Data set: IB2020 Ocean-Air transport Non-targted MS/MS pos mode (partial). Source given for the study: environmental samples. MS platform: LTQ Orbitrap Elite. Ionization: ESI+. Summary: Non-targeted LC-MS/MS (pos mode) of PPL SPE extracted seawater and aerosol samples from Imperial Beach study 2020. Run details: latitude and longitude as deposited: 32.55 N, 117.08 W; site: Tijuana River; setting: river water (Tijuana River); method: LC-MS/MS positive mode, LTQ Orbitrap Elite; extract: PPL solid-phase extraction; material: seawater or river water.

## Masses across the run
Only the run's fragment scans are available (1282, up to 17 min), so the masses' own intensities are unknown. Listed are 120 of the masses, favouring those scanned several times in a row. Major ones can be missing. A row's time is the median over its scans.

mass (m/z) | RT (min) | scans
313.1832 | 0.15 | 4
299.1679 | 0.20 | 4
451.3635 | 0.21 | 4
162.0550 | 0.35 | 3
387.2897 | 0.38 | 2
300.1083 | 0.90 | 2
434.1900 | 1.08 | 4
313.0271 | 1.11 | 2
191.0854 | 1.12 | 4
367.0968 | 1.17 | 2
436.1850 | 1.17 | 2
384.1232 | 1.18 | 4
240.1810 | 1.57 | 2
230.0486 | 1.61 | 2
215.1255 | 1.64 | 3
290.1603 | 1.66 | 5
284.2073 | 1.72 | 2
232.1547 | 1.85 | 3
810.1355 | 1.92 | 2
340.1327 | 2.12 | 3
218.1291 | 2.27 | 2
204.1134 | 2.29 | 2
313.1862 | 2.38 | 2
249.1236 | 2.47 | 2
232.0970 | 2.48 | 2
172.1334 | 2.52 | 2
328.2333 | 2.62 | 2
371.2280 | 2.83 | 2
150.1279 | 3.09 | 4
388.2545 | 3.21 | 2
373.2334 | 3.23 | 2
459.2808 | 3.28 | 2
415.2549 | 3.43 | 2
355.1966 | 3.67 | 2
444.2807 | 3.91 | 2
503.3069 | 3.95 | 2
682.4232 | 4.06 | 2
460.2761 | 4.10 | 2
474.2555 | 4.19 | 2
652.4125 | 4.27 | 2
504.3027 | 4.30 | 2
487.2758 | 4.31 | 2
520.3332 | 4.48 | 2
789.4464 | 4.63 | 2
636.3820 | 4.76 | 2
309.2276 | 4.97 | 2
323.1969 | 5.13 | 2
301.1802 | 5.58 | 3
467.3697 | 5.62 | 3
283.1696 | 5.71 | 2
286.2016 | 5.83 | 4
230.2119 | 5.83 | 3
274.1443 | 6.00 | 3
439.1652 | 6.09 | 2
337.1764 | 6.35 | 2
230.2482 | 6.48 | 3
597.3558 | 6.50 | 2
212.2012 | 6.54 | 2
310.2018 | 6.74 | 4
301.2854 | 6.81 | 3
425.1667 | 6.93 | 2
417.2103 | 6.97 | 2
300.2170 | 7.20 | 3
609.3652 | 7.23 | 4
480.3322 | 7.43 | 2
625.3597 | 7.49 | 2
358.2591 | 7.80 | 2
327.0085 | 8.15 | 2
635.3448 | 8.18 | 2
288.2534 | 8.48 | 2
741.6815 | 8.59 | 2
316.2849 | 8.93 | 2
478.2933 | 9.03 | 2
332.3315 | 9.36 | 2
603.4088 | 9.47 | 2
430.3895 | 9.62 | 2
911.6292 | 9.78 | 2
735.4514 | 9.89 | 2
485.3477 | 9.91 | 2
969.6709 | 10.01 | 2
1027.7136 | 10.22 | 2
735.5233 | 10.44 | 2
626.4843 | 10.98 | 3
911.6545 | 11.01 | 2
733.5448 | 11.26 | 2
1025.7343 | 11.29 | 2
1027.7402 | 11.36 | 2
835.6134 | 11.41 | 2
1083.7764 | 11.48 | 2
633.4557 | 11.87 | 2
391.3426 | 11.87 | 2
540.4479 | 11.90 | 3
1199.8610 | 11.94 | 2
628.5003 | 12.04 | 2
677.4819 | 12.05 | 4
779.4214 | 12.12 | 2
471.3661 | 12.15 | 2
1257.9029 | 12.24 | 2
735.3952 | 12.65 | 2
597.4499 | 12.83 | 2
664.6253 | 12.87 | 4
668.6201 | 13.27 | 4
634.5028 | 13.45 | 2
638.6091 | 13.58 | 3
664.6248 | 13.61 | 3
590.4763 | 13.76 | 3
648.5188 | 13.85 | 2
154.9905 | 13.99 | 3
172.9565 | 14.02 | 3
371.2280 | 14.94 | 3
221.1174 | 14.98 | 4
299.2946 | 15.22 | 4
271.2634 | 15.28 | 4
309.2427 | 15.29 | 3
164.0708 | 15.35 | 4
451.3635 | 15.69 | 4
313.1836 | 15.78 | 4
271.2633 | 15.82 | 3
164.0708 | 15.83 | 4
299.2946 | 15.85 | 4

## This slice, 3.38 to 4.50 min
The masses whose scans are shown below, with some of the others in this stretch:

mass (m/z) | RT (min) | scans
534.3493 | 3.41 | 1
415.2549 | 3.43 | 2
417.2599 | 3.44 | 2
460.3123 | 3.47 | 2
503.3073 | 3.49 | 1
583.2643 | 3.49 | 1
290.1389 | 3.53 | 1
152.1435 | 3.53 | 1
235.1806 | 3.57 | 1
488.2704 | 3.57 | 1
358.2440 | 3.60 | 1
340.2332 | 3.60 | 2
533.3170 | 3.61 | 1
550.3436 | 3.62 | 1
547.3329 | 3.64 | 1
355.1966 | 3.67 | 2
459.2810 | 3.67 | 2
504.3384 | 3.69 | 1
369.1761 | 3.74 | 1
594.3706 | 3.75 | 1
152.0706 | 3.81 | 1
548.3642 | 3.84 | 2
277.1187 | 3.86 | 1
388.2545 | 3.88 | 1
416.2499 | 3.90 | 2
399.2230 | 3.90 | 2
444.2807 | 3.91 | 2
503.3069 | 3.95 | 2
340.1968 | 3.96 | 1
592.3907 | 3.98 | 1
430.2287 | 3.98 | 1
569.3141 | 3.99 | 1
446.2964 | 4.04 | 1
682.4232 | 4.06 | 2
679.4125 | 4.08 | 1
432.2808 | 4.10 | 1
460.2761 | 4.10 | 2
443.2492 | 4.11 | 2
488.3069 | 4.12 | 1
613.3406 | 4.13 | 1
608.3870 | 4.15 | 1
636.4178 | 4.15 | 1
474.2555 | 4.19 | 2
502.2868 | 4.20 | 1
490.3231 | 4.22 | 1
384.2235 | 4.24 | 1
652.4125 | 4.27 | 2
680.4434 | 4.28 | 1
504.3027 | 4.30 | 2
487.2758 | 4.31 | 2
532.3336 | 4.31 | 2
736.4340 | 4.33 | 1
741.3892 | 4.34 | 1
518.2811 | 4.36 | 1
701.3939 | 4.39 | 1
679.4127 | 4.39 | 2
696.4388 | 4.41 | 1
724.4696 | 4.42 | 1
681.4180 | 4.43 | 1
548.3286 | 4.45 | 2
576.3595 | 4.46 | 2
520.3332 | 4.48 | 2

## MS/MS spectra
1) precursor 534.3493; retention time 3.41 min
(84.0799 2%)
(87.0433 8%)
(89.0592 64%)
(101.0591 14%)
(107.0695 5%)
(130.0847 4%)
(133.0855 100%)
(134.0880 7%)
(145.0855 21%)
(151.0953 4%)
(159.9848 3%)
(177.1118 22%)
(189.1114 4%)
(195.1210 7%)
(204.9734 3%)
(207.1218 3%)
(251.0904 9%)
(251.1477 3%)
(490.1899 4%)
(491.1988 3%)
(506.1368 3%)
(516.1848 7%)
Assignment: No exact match. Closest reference: undecaethylene glycol, OCCOCCOCCOCCOCCOCCOCCOCCOCCOCCOCCO ([M+NH4]+ 520.3328), shifted by +14.0157 (+CH2). Likely C23H48O12, observed as [M+NH4]+. The formula is firmer than the structure.
Assigned peaks: 87.0433 C4H7O2+; 89.0592 C4H9O2+; 101.0591 C5H9O2+; 133.0855 C6H13O3+; 145.0855 C7H13O3+; 177.1118 C8H17O4+; 189.1114 C9H17O4+

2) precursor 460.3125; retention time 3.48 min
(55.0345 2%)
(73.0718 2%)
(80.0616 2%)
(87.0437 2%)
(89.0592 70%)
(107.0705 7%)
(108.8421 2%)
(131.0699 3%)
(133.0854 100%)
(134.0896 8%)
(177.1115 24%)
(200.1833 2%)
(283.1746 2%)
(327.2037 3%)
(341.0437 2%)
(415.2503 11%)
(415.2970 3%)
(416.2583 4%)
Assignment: Tentatively PEG-10EO, CCOCCOCCOCCOCCOCCOCCOCCOCCOCCO (C20H42O10, [M+NH4]+). Likely class: Organooxygen compounds.
Candidates for C20H42O10 [M+NH4]+, with the chance of each: PEG-10EO, CCOCCOCCOCCOCCOCCOCCOCCOCCOCCO, p=54%; none of these, p=46%
Assigned peaks: 89.0592 C4H9O2+; 107.0705 C4H11O3+; 133.0854 C6H13O3+; 177.1115 C8H17O4+

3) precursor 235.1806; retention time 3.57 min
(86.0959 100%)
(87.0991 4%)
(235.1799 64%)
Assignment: C14H23N2O+; most likely C14H22N2O as [M+H]+. No structure assigned.
Assigned peaks: 86.0959 C5H12N+; 235.1799 C14H23N2O+ (precursor)

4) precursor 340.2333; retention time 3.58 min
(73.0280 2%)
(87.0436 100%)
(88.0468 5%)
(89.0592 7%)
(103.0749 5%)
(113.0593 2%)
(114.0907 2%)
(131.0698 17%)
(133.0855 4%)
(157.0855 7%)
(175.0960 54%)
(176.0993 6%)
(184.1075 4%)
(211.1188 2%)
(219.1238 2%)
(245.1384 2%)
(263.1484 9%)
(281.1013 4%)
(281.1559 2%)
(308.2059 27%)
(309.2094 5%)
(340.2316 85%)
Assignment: Ion formula probably C15H34NO7+. This scan alone may not settle the call.
Assigned peaks: 87.0436 C4H7O2+; 89.0592 C4H9O2+; 103.0749 C5H11O2+; 131.0698 C6H11O3+; 133.0855 C6H13O3+; 157.0855 C8H13O3+; 175.0960 C8H15O4+; 263.1484 C12H23O6+; 308.2059 C14H30NO6+; 340.2316 C15H34NO7+ (precursor)

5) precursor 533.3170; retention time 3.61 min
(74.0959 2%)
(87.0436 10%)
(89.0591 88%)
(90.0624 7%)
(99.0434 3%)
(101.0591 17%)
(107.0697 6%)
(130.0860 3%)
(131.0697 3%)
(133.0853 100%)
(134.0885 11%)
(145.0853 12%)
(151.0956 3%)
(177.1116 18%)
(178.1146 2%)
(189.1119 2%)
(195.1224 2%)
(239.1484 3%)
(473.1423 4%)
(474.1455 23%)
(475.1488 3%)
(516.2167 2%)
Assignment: C23H49O13+; most likely C23H48O13 as [M+H]+. No structure assigned.
Assigned peaks: 87.0436 C4H7O2+; 89.0591 C4H9O2+; 101.0591 C5H9O2+; 107.0697 C4H11O3+; 133.0853 C6H13O3+; 145.0853 C7H13O3+; 177.1116 C8H17O4+

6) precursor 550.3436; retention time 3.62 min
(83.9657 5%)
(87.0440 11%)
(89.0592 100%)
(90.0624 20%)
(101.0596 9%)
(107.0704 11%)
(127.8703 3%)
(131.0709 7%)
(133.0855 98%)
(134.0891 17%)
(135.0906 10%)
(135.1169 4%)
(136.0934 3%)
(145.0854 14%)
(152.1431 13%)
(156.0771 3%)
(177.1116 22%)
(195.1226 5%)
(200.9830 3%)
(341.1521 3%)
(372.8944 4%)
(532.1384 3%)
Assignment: Appears at about the same time as scan 5, and together they fit one molecule, C23H48O13, as [M+H]+ there and [M+NH4]+ here. Tentatively OCCOCCOCCOCC(COCCOCCO)(COCCOCCO)COCCOCCO or a related isomer (C23H48O13, [M+NH4]+).
Assigned peaks: 87.0440 C4H7O2+; 89.0592 C4H9O2+; 101.0596 C5H9O2+; 107.0704 C4H11O3+; 133.0855 C6H13O3+; 135.1169 C10H15+; 145.0854 C7H13O3+; 152.1431 C10H18N+; 177.1116 C8H17O4+; 195.1226 C8H19O5+

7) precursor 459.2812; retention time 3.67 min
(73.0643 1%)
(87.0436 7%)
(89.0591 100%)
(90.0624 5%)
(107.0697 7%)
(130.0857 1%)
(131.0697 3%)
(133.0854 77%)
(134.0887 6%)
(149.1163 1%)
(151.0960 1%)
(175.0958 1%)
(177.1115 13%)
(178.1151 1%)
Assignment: Tentatively decaethylene glycol, OCCOCCOCCOCCOCCOCCOCCOCCOCCOCCO (C20H42O11, [M+H]+). Likely class: Organooxygen compounds.
Candidates for C20H42O11 [M+H]+, with the chance of each: decaethylene glycol, OCCOCCOCCOCCOCCOCCOCCOCCOCCOCCO, p=70%; none of these, p=30%
Assigned peaks: 87.0436 C4H7O2+; 89.0591 C4H9O2+; 107.0697 C4H11O3+; 133.0854 C6H13O3+; 177.1115 C8H17O4+

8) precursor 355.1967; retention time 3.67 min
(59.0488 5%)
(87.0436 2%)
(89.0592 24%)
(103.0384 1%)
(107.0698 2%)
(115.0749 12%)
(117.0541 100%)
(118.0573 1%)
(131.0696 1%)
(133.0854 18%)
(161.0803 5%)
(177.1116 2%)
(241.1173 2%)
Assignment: Tentatively COC(=O)COCCOCCOCCOCCOCCOCCO (C15H30O9, [M+H]+). Likely class: Carboxylic acids and derivatives.
Candidates for C15H30O9 [M+H]+, with the chance of each: COC(=O)COCCOCCOCCOCCOCCOCCO, p=62%; none of these, p=38%
Assigned peaks: 59.0488 C3H7O+; 89.0592 C4H9O2+; 115.0749 C6H11O2+; 117.0541 C5H9O3+; 133.0854 C6H13O3+; 161.0803 C7H13O4+

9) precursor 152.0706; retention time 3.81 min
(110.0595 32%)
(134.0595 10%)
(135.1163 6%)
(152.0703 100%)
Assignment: C8H10NO2+; most likely C8H9NO2 as [M+H]+. No structure assigned.
Candidates for C8H9NO2 [M+H]+, with the chance of each: Acetaminophen, CC(=O)Nc1ccc(O)cc1, p=45%; 3-Acetamidophenol, CC(=O)Nc1cccc(O)c1, p=6%; N-(6-hydroxycyclohexa-1,2,5-trien-1-yl)acetamide, CC(=O)NC1=C=CCC=C1O, p=4%; none of these, p=45%
Assigned peaks: 110.0595 C6H8NO+; 134.0595 C8H8NO+; 152.0703 C8H10NO2+ (precursor)

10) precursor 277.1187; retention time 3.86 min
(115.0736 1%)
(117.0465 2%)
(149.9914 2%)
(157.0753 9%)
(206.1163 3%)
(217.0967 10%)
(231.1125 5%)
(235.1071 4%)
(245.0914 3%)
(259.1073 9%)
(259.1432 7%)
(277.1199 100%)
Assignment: C14H17N2O4+; most likely C14H16N2O4 as [M+H]+. No structure assigned.
Assigned peaks: 157.0753 C10H9N2+; 206.1163 C12H16NO2+; 217.0967 C12H13N2O2+; 231.1125 C13H15N2O2+; 235.1071 C12H15N2O3+; 245.0914 C13H13N2O3+; 259.1073 C14H15N2O3+; 277.1199 C14H17N2O4+ (precursor)

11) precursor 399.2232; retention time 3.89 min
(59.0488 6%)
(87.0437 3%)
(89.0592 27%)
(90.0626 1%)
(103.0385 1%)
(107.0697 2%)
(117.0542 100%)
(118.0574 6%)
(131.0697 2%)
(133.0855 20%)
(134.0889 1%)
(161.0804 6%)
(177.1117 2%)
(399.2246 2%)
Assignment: Tentatively COC(=O)COCCOCCOCCOCCOCCOCCOCCO (C17H34O10, [M+H]+). Likely class: Carboxylic acids and derivatives.
Candidates for C17H34O10 [M+H]+, with the chance of each: COC(=O)COCCOCCOCCOCCOCCOCCOCCO, p=60%; O=C(O)CCOCCOCCOCCOCCOCCOCCOCCO, p=5%; none of these, p=35%
Assigned peaks: 59.0488 C3H7O+; 89.0592 C4H9O2+; 117.0542 C5H9O3+; 133.0855 C6H13O3+; 161.0804 C7H13O4+; 399.2246 C17H35O10+ (precursor)

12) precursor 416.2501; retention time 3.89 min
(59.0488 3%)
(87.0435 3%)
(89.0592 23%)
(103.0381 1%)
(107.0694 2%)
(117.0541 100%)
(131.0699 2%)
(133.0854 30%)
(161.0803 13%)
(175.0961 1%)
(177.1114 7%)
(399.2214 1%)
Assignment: Appears at about the same time as scan 11, and the two masses fit one molecule, C17H34O10, as [M+H]+ there and [M+NH4]+ here. [M+NH4]+ of C17H34O10, probably COC(=O)COCCOCCOCCOCCOCCOCCOCCO. Likely class: Carboxylic acids and derivatives.
Candidates for C17H34O10 [M+NH4]+, with the chance of each: COC(=O)COCCOCCOCCOCCOCCOCCOCCO, p=70%; O=C(O)CCOCCOCCOCCOCCOCCOCCOCCO, p=4%; none of these, p=26%
Assigned peaks: 89.0592 C4H9O2+; 117.0541 C5H9O3+; 133.0854 C6H13O3+; 161.0803 C7H13O4+; 177.1114 C8H17O4+

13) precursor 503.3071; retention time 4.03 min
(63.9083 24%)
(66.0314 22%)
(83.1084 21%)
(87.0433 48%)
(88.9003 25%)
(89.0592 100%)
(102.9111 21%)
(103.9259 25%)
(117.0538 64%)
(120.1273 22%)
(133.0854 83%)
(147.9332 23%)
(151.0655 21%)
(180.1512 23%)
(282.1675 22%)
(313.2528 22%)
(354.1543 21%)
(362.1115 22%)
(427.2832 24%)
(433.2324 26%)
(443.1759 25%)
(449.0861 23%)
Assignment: By mass alone: 133.0854 C6H13O3+, 117.0538 C5H9O3+, 89.0592 C4H9O2+, 87.0433 C4H7O2+. Possible markers: 133.0854 (polyethylene glycol unit), 89.0592 (polyethylene glycol unit).

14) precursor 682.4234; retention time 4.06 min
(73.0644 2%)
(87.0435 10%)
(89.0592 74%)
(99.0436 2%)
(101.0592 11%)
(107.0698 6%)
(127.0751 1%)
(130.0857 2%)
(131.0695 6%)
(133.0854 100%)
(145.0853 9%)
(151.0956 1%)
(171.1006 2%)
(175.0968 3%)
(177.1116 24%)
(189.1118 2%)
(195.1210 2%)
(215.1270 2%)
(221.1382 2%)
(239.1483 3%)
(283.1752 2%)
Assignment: C29H64NO16+; most likely C29H60O16 as [M+NH4]+. No structure assigned.
Candidates for C29H60O16 [M+NH4]+, with the chance of each: OCCOCCOCCOCCOCCOCCOCCOCC(O)COCCOCCOCCOCCOCCOCCO (in silico), p=9%; COC(O)COCCOCCOCCOCCOCCOCCOCCOCCOCCOCCOCCOCCOCCO, p=5%; OCCOCCOCCOCCOCCOCCOCC(O)CC(O)COCCOCCOCCOCCOCCOCCO (in silico), p=3%; none of these, p=83%
Assigned peaks: 87.0435 C4H7O2+; 89.0592 C4H9O2+; 101.0592 C5H9O2+; 107.0698 C4H11O3+; 131.0695 C6H11O3+; 133.0854 C6H13O3+; 145.0853 C7H13O3+; 177.1116 C8H17O4+

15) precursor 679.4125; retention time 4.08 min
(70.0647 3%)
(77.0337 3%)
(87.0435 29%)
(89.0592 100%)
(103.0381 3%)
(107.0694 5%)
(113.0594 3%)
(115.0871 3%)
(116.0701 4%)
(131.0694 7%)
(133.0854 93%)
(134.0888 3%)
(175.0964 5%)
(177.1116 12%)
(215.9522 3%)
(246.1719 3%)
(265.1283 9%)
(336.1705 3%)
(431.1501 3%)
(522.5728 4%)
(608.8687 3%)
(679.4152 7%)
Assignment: [M+H]+ of C30H62O16, probably HO-PEG15-OH, OCCOCCOCCOCCOCCOCCOCCOCCOCCOCCOCCOCCOCCOCCOCCO. Likely class: Organooxygen compounds.
Candidates for C30H62O16 [M+H]+, with the chance of each: HO-PEG15-OH, OCCOCCOCCOCCOCCOCCOCCOCCOCCOCCOCCOCCOCCOCCOCCO, p=84%; none of these, p=16%
Assigned peaks: 87.0435 C4H7O2+; 89.0592 C4H9O2+; 107.0694 C4H11O3+; 131.0694 C6H11O3+; 133.0854 C6H13O3+; 175.0964 C8H15O4+; 177.1116 C8H17O4+; 679.4152 C30H63O16+ (precursor)

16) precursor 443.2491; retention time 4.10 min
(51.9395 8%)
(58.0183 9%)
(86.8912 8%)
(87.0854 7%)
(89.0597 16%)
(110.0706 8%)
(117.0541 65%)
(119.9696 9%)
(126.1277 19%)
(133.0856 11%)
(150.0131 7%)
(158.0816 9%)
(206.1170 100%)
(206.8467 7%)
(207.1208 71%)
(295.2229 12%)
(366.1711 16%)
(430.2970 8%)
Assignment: Ion formula probably C19H39O11+.

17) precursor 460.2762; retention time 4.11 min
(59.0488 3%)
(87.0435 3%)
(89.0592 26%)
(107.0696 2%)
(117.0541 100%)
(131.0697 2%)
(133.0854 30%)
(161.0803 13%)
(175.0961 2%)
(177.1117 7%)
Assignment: [M+NH4]+ of C19H38O11, probably COC(=O)COCCOCCOCCOCCOCCOCCOCCOCCO. Likely class: Carboxylic acids and derivatives.
Candidates for C19H38O11 [M+NH4]+, with the chance of each: COC(=O)COCCOCCOCCOCCOCCOCCOCCOCCO, p=74%; O=C(O)CCOCCOCCOCCOCCOCCOCCOCCOCCO, p=5%; none of these, p=21%
Assigned peaks: 89.0592 C4H9O2+; 117.0541 C5H9O3+; 133.0854 C6H13O3+; 161.0803 C7H13O4+; 177.1117 C8H17O4+

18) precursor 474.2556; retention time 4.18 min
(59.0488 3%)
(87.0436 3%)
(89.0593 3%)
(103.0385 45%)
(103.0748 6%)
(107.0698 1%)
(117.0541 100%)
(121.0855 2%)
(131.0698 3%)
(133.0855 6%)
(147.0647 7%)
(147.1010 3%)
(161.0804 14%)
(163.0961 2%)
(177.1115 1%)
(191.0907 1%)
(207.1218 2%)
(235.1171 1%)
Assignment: [M+NH4]+ of C19H36O12, probably COC(=O)COCCOCCOCCOCCOCCOCCOCCOCC(=O)O. Likely class: Carboxylic acids and derivatives.
Candidates for C19H36O12 [M+NH4]+, with the chance of each: COC(=O)COCCOCCOCCOCCOCCOCCOCCOCC(=O)O, p=72%; none of these, p=28%
Assigned peaks: 103.0385 C4H7O3+; 103.0748 C5H11O2+; 117.0541 C5H9O3+; 133.0855 C6H13O3+; 147.0647 C6H11O4+; 161.0804 C7H13O4+

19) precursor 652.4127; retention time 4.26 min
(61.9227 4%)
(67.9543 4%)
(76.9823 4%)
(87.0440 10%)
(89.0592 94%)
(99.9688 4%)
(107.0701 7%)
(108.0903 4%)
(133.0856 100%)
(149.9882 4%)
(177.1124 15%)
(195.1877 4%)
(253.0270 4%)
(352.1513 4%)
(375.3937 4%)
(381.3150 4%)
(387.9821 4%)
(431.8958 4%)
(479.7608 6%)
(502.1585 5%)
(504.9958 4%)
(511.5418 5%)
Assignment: Ion formula probably C28H62NO15+. This ion alone may not settle the call.
Assigned peaks: 87.0440 C4H7O2+; 89.0592 C4H9O2+; 107.0701 C4H11O3+; 133.0856 C6H13O3+

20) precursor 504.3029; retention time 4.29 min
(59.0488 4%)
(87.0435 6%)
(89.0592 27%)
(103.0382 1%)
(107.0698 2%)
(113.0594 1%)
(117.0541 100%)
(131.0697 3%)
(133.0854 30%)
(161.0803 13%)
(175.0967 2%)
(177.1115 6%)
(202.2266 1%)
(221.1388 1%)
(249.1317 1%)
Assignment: [M+NH4]+ of C21H42O12, probably COC(=O)COCCOCCOCCOCCOCCOCCOCCOCCOCCO. Likely class: Carboxylic acids and derivatives.
Candidates for C21H42O12 [M+NH4]+, with the chance of each: COC(=O)COCCOCCOCCOCCOCCOCCOCCOCCOCCO, p=79%; none of these, p=21%
Assigned peaks: 87.0435 C4H7O2+; 89.0592 C4H9O2+; 117.0541 C5H9O3+; 133.0854 C6H13O3+; 161.0803 C7H13O4+; 177.1115 C8H17O4+

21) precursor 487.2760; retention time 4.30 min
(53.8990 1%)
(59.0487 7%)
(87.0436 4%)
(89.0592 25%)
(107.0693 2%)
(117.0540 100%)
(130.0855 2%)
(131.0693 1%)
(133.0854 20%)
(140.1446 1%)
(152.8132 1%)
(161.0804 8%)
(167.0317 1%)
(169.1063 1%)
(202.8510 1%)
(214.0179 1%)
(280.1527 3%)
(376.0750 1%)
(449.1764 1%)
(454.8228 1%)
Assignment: Comes out with scan 20, and the two masses fit one molecule, C21H42O12, as [M+NH4]+ there and [M+H]+ here. Tentatively COC(=O)COCCOCCOCCOCCOCCOCCOCCOCCOCCO (C21H42O12, [M+H]+). Likely class: Carboxylic acids and derivatives.
Candidates for C21H42O12 [M+H]+, with the chance of each: COC(=O)COCCOCCOCCOCCOCCOCCOCCOCCOCCO, p=63%; O=C(O)CCOCCOCCOCCOCCOCCOCCOCCOCCOCCO, p=7%; none of these, p=30%
Assigned peaks: 59.0487 C3H7O+; 87.0436 C4H7O2+; 89.0592 C4H9O2+; 117.0540 C5H9O3+; 133.0854 C6H13O3+; 161.0804 C7H13O4+

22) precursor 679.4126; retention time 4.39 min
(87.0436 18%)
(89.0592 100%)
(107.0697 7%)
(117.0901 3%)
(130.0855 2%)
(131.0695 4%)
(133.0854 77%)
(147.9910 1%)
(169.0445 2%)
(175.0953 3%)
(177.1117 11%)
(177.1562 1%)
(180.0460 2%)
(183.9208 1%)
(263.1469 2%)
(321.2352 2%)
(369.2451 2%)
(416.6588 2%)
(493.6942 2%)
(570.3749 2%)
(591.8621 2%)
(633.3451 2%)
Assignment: [M+H]+ of C30H62O16, probably HO-PEG15-OH, OCCOCCOCCOCCOCCOCCOCCOCCOCCOCCOCCOCCOCCOCCOCCO. Likely class: Organooxygen compounds.
Candidates for C30H62O16 [M+H]+, with the chance of each: HO-PEG15-OH, OCCOCCOCCOCCOCCOCCOCCOCCOCCOCCOCCOCCOCCOCCOCCO, p=85%; none of these, p=15%
Assigned peaks: 87.0436 C4H7O2+; 89.0592 C4H9O2+; 107.0697 C4H11O3+; 133.0854 C6H13O3+; 177.1117 C8H17O4+

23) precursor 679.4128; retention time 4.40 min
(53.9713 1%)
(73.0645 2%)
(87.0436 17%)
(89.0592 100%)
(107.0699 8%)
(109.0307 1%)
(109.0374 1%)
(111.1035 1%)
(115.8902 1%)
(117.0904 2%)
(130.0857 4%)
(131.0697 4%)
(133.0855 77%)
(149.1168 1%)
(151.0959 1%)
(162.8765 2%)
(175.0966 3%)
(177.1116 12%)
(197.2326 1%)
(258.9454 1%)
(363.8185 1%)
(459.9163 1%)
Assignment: [M+H]+ of C30H62O16, probably HO-PEG15-OH, OCCOCCOCCOCCOCCOCCOCCOCCOCCOCCOCCOCCOCCOCCOCCO. Likely class: Organooxygen compounds.
Candidates for C30H62O16 [M+H]+, with the chance of each: HO-PEG15-OH, OCCOCCOCCOCCOCCOCCOCCOCCOCCOCCOCCOCCOCCOCCOCCO, p=86%; none of these, p=14%
Assigned peaks: 87.0436 C4H7O2+; 89.0592 C4H9O2+; 107.0699 C4H11O3+; 131.0697 C6H11O3+; 133.0855 C6H13O3+; 177.1116 C8H17O4+

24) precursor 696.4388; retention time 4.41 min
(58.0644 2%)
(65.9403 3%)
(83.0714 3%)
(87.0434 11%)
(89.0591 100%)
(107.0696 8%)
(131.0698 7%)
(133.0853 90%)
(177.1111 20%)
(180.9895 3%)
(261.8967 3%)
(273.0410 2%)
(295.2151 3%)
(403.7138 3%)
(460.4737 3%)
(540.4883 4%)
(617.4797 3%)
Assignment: Comes out with scan 22, and the two masses fit one molecule, C30H62O16, as [M+H]+ there and [M+NH4]+ here. [M+NH4]+ of C30H62O16, probably HO-PEG15-OH, OCCOCCOCCOCCOCCOCCOCCOCCOCCOCCOCCOCCOCCOCCOCCO. Likely class: Organooxygen compounds.
Candidates for C30H62O16 [M+NH4]+, with the chance of each: HO-PEG15-OH, OCCOCCOCCOCCOCCOCCOCCOCCOCCOCCOCCOCCOCCOCCOCCO, p=88%; none of these, p=12%
Assigned peaks: 87.0434 C4H7O2+; 89.0591 C4H9O2+; 107.0696 C4H11O3+; 131.0698 C6H11O3+; 133.0853 C6H13O3+; 177.1111 C8H17O4+

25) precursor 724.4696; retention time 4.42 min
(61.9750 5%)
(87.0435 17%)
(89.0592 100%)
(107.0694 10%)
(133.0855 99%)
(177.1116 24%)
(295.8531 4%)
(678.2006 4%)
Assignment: Ion formula probably C32H70NO16+.
Candidates for C32H66O16 [M+NH4]+, with the chance of each: OCCOCCOCCOCCOCCOCCOCCOCCCCOCCOCCOCCOCCOCCOCCOCCO (in silico), p=11%; CCOCCOCCOCCOCCOCCOCCOCCOCCOCCOCCOCCOCCOCCOCCOCCO, p=4%; none of these, p=85%
Assigned peaks: 87.0435 C4H7O2+; 89.0592 C4H9O2+; 107.0694 C4H11O3+; 133.0855 C6H13O3+; 177.1116 C8H17O4+

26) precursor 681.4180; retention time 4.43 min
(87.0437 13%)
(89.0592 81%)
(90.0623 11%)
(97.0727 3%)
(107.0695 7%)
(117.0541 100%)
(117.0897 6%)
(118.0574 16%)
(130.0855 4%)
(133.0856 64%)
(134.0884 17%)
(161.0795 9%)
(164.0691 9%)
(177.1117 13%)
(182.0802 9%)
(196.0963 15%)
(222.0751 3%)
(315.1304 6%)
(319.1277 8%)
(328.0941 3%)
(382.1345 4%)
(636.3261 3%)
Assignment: By mass alone: 133.0856 C6H13O3+, 117.0541 C5H9O3+, 107.0695 C4H11O3+, 89.0592 C4H9O2+, 87.0437 C4H7O2+. Possible markers: 133.0856 (polyethylene glycol unit), 89.0592 (polyethylene glycol unit).

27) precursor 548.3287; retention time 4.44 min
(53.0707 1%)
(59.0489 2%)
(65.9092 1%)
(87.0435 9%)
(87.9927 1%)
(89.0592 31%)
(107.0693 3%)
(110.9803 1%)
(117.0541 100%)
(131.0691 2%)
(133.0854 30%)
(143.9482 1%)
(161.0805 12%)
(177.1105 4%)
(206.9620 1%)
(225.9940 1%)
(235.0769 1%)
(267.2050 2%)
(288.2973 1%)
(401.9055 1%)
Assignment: [M+NH4]+ of C23H46O13, probably COC(=O)COCCOCCOCCOCCOCCOCCOCCOCCOCCOCCO. Likely class: Carboxylic acids and derivatives.
Candidates for C23H46O13 [M+NH4]+, with the chance of each: COC(=O)COCCOCCOCCOCCOCCOCCOCCOCCOCCOCCO, p=73%; O=C(O)CCOCCOCCOCCOCCOCCOCCOCCOCCOCCOCCO, p=4%; none of these, p=23%
Assigned peaks: 87.0435 C4H7O2+; 89.0592 C4H9O2+; 117.0541 C5H9O3+; 133.0854 C6H13O3+; 161.0805 C7H13O4+; 177.1105 C8H17O4+

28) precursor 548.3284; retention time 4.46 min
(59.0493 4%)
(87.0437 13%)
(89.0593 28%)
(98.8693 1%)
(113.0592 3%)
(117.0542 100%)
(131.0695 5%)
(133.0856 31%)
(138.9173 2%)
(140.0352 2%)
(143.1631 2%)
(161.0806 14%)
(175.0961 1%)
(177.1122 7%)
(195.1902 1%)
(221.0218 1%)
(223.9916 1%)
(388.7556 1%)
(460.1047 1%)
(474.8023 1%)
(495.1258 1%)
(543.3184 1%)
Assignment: [M+NH4]+ of C23H46O13, probably COC(=O)COCCOCCOCCOCCOCCOCCOCCOCCOCCOCCO. Likely class: Carboxylic acids and derivatives.
Candidates for C23H46O13 [M+NH4]+, with the chance of each: COC(=O)COCCOCCOCCOCCOCCOCCOCCOCCOCCOCCO, p=72%; O=C(O)CCOCCOCCOCCOCCOCCOCCOCCOCCOCCOCCO, p=4%; none of these, p=24%
Assigned peaks: 59.0493 C3H7O+; 87.0437 C4H7O2+; 89.0593 C4H9O2+; 117.0542 C5H9O3+; 131.0695 C6H11O3+; 133.0856 C6H13O3+; 161.0806 C7H13O4+; 177.1122 C8H17O4+

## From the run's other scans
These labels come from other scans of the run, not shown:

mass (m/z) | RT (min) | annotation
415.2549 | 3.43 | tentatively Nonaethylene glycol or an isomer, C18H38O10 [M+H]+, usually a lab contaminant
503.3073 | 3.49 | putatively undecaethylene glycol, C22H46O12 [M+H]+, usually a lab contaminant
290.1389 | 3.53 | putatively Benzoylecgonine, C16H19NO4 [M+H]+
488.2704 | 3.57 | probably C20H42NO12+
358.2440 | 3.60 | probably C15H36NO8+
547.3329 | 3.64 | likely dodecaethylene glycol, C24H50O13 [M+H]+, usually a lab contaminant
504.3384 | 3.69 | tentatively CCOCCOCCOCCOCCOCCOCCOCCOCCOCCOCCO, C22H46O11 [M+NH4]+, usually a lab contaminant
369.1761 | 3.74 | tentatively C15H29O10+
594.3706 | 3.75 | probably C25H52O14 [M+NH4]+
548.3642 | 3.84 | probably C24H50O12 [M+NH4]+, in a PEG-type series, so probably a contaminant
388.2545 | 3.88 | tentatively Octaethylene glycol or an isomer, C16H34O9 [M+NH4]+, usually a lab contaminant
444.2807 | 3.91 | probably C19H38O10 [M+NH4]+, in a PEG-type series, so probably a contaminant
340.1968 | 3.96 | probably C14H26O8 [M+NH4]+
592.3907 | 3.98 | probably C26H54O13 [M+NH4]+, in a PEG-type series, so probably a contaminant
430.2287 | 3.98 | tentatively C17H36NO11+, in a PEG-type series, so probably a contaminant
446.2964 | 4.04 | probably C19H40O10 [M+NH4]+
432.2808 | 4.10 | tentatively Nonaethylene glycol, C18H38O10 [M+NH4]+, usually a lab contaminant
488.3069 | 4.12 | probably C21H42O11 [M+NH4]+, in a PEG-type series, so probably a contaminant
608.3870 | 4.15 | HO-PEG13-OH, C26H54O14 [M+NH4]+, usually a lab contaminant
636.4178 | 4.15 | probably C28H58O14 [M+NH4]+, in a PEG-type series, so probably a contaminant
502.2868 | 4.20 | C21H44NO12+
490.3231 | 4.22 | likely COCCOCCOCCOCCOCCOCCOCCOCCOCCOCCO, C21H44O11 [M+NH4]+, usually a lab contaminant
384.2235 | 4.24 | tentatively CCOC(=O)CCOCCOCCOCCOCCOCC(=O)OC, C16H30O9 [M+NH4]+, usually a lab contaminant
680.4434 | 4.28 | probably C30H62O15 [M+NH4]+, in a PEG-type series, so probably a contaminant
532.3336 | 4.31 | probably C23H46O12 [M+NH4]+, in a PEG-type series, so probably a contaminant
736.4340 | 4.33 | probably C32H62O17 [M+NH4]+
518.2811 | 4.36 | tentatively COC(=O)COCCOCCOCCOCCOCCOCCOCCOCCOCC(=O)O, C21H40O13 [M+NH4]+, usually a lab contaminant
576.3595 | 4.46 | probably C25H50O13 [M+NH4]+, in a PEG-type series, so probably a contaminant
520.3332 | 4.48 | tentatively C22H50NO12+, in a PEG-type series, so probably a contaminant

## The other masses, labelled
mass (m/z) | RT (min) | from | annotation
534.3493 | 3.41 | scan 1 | probably C23H48O12 [M+NH4]+
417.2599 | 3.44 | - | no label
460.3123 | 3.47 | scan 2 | tentatively PEG-10EO, C20H42O10 [M+NH4]+, usually a lab contaminant
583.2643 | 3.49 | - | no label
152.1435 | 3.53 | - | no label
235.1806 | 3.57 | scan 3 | probably C14H22N2O [M+H]+
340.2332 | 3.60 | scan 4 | tentatively C15H34NO7+
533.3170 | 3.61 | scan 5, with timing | probably [M+H]+ of the molecule that gives 550.3436 (tentatively OCCOCCOCCOCC(COCCOCCO)(COCCOCCO)COCCOCCO or an isomer), usually a lab contaminant
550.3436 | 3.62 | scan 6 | tentatively OCCOCCOCCOCC(COCCOCCO)(COCCOCCO)COCCOCCO or an isomer, C23H48O13 [M+NH4]+, usually a lab contaminant
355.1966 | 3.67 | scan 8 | tentatively COC(=O)COCCOCCOCCOCCOCCOCCO, C15H30O9 [M+H]+, usually a lab contaminant
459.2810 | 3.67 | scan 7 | tentatively decaethylene glycol, C20H42O11 [M+H]+, usually a lab contaminant
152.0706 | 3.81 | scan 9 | probably C8H9NO2 [M+H]+
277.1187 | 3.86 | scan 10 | probably C14H16N2O4 [M+H]+
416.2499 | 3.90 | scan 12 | likely COC(=O)COCCOCCOCCOCCOCCOCCOCCO, C17H34O10 [M+NH4]+, usually a lab contaminant
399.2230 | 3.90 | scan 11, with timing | probably [M+H]+ of the molecule that gives 416.2499 (likely COC(=O)COCCOCCOCCOCCOCCOCCOCCO), usually a lab contaminant
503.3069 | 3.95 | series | probably a PEG-type polymer or detergent, one of a series 44.026 Da apart in neutral mass
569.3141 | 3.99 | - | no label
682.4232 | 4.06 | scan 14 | probably C29H60O16 [M+NH4]+
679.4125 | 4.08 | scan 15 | likely HO-PEG15-OH, C30H62O16 [M+H]+, usually a lab contaminant
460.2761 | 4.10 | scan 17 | likely COC(=O)COCCOCCOCCOCCOCCOCCOCCOCCO, C19H38O11 [M+NH4]+, usually a lab contaminant
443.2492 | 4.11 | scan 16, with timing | probably [M+H]+ of the molecule that gives 460.2761 (likely COC(=O)COCCOCCOCCOCCOCCOCCOCCOCCO), usually a lab contaminant
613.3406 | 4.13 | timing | probably [M+Na]+ of the molecule that gives 608.3870 (HO-PEG13-OH), usually a lab contaminant
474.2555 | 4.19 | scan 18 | likely COC(=O)COCCOCCOCCOCCOCCOCCOCCOCC(=O)O, C19H36O12 [M+NH4]+, usually a lab contaminant
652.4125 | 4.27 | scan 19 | tentatively C28H62NO15+, in a PEG-type series, so probably a contaminant
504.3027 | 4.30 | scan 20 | likely COC(=O)COCCOCCOCCOCCOCCOCCOCCOCCOCCO, C21H42O12 [M+NH4]+, usually a lab contaminant
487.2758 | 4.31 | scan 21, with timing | probably [M+H]+ of the molecule that gives 504.3027 (likely COC(=O)COCCOCCOCCOCCOCCOCCOCCOCCOCCO), usually a lab contaminant
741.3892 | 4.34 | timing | probably [M+Na]+ of the molecule that gives 736.4340 (C32H62O17)
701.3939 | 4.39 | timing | probably [M+Na]+ of the molecule that gives 679.4127 (likely HO-PEG15-OH), usually a lab contaminant
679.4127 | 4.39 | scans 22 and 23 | likely HO-PEG15-OH, C30H62O16 [M+H]+, usually a lab contaminant
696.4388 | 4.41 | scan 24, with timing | probably [M+NH4]+ of the molecule that gives 679.4127 (likely HO-PEG15-OH), usually a lab contaminant
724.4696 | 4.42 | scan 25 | tentatively C32H70NO16+, in a PEG-type series, so probably a contaminant
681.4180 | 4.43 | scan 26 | no label
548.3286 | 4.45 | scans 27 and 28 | likely COC(=O)COCCOCCOCCOCCOCCOCCOCCOCCOCCOCCO, C23H46O13 [M+NH4]+, usually a lab contaminant

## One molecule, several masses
- At 3.62 min, 2 masses probably come from one molecule, tentatively OCCOCCOCCOCC(COCCOCCO)(COCCOCCO)COCCOCCO or an isomer (C23H48O13), usually a lab contaminant: 550.3436 [M+NH4]+ and 533.3170 [M+H]+.
- At 3.90 min, 2 masses probably come from one molecule, likely COC(=O)COCCOCCOCCOCCOCCOCCOCCO (C17H34O10), usually a lab contaminant: 416.2499 [M+NH4]+ and 399.2230 [M+H]+.
- At 4.10 min, 2 masses probably come from one molecule, likely COC(=O)COCCOCCOCCOCCOCCOCCOCCOCCO (C19H38O11), usually a lab contaminant: 460.2761 [M+NH4]+ and 443.2492 [M+H]+.
- At 4.15 min, 2 masses probably come from one molecule, HO-PEG13-OH (C26H54O14), usually a lab contaminant: 608.3870 [M+NH4]+ and 613.3406 [M+Na]+.
- At 4.30 min, 2 masses probably come from one molecule, likely COC(=O)COCCOCCOCCOCCOCCOCCOCCOCCOCCO (C21H42O12), usually a lab contaminant: 504.3027 [M+NH4]+ and 487.2758 [M+H]+.
- At 4.33 min, 2 masses probably come from one molecule, C32H62O17: 736.4340 [M+NH4]+ and 741.3892 [M+Na]+.
- At 4.39 min, 3 masses probably come from one molecule, likely HO-PEG15-OH (C30H62O16), usually a lab contaminant: 679.4127 [M+H]+, 701.3939 [M+Na]+ and 696.4388 [M+NH4]+.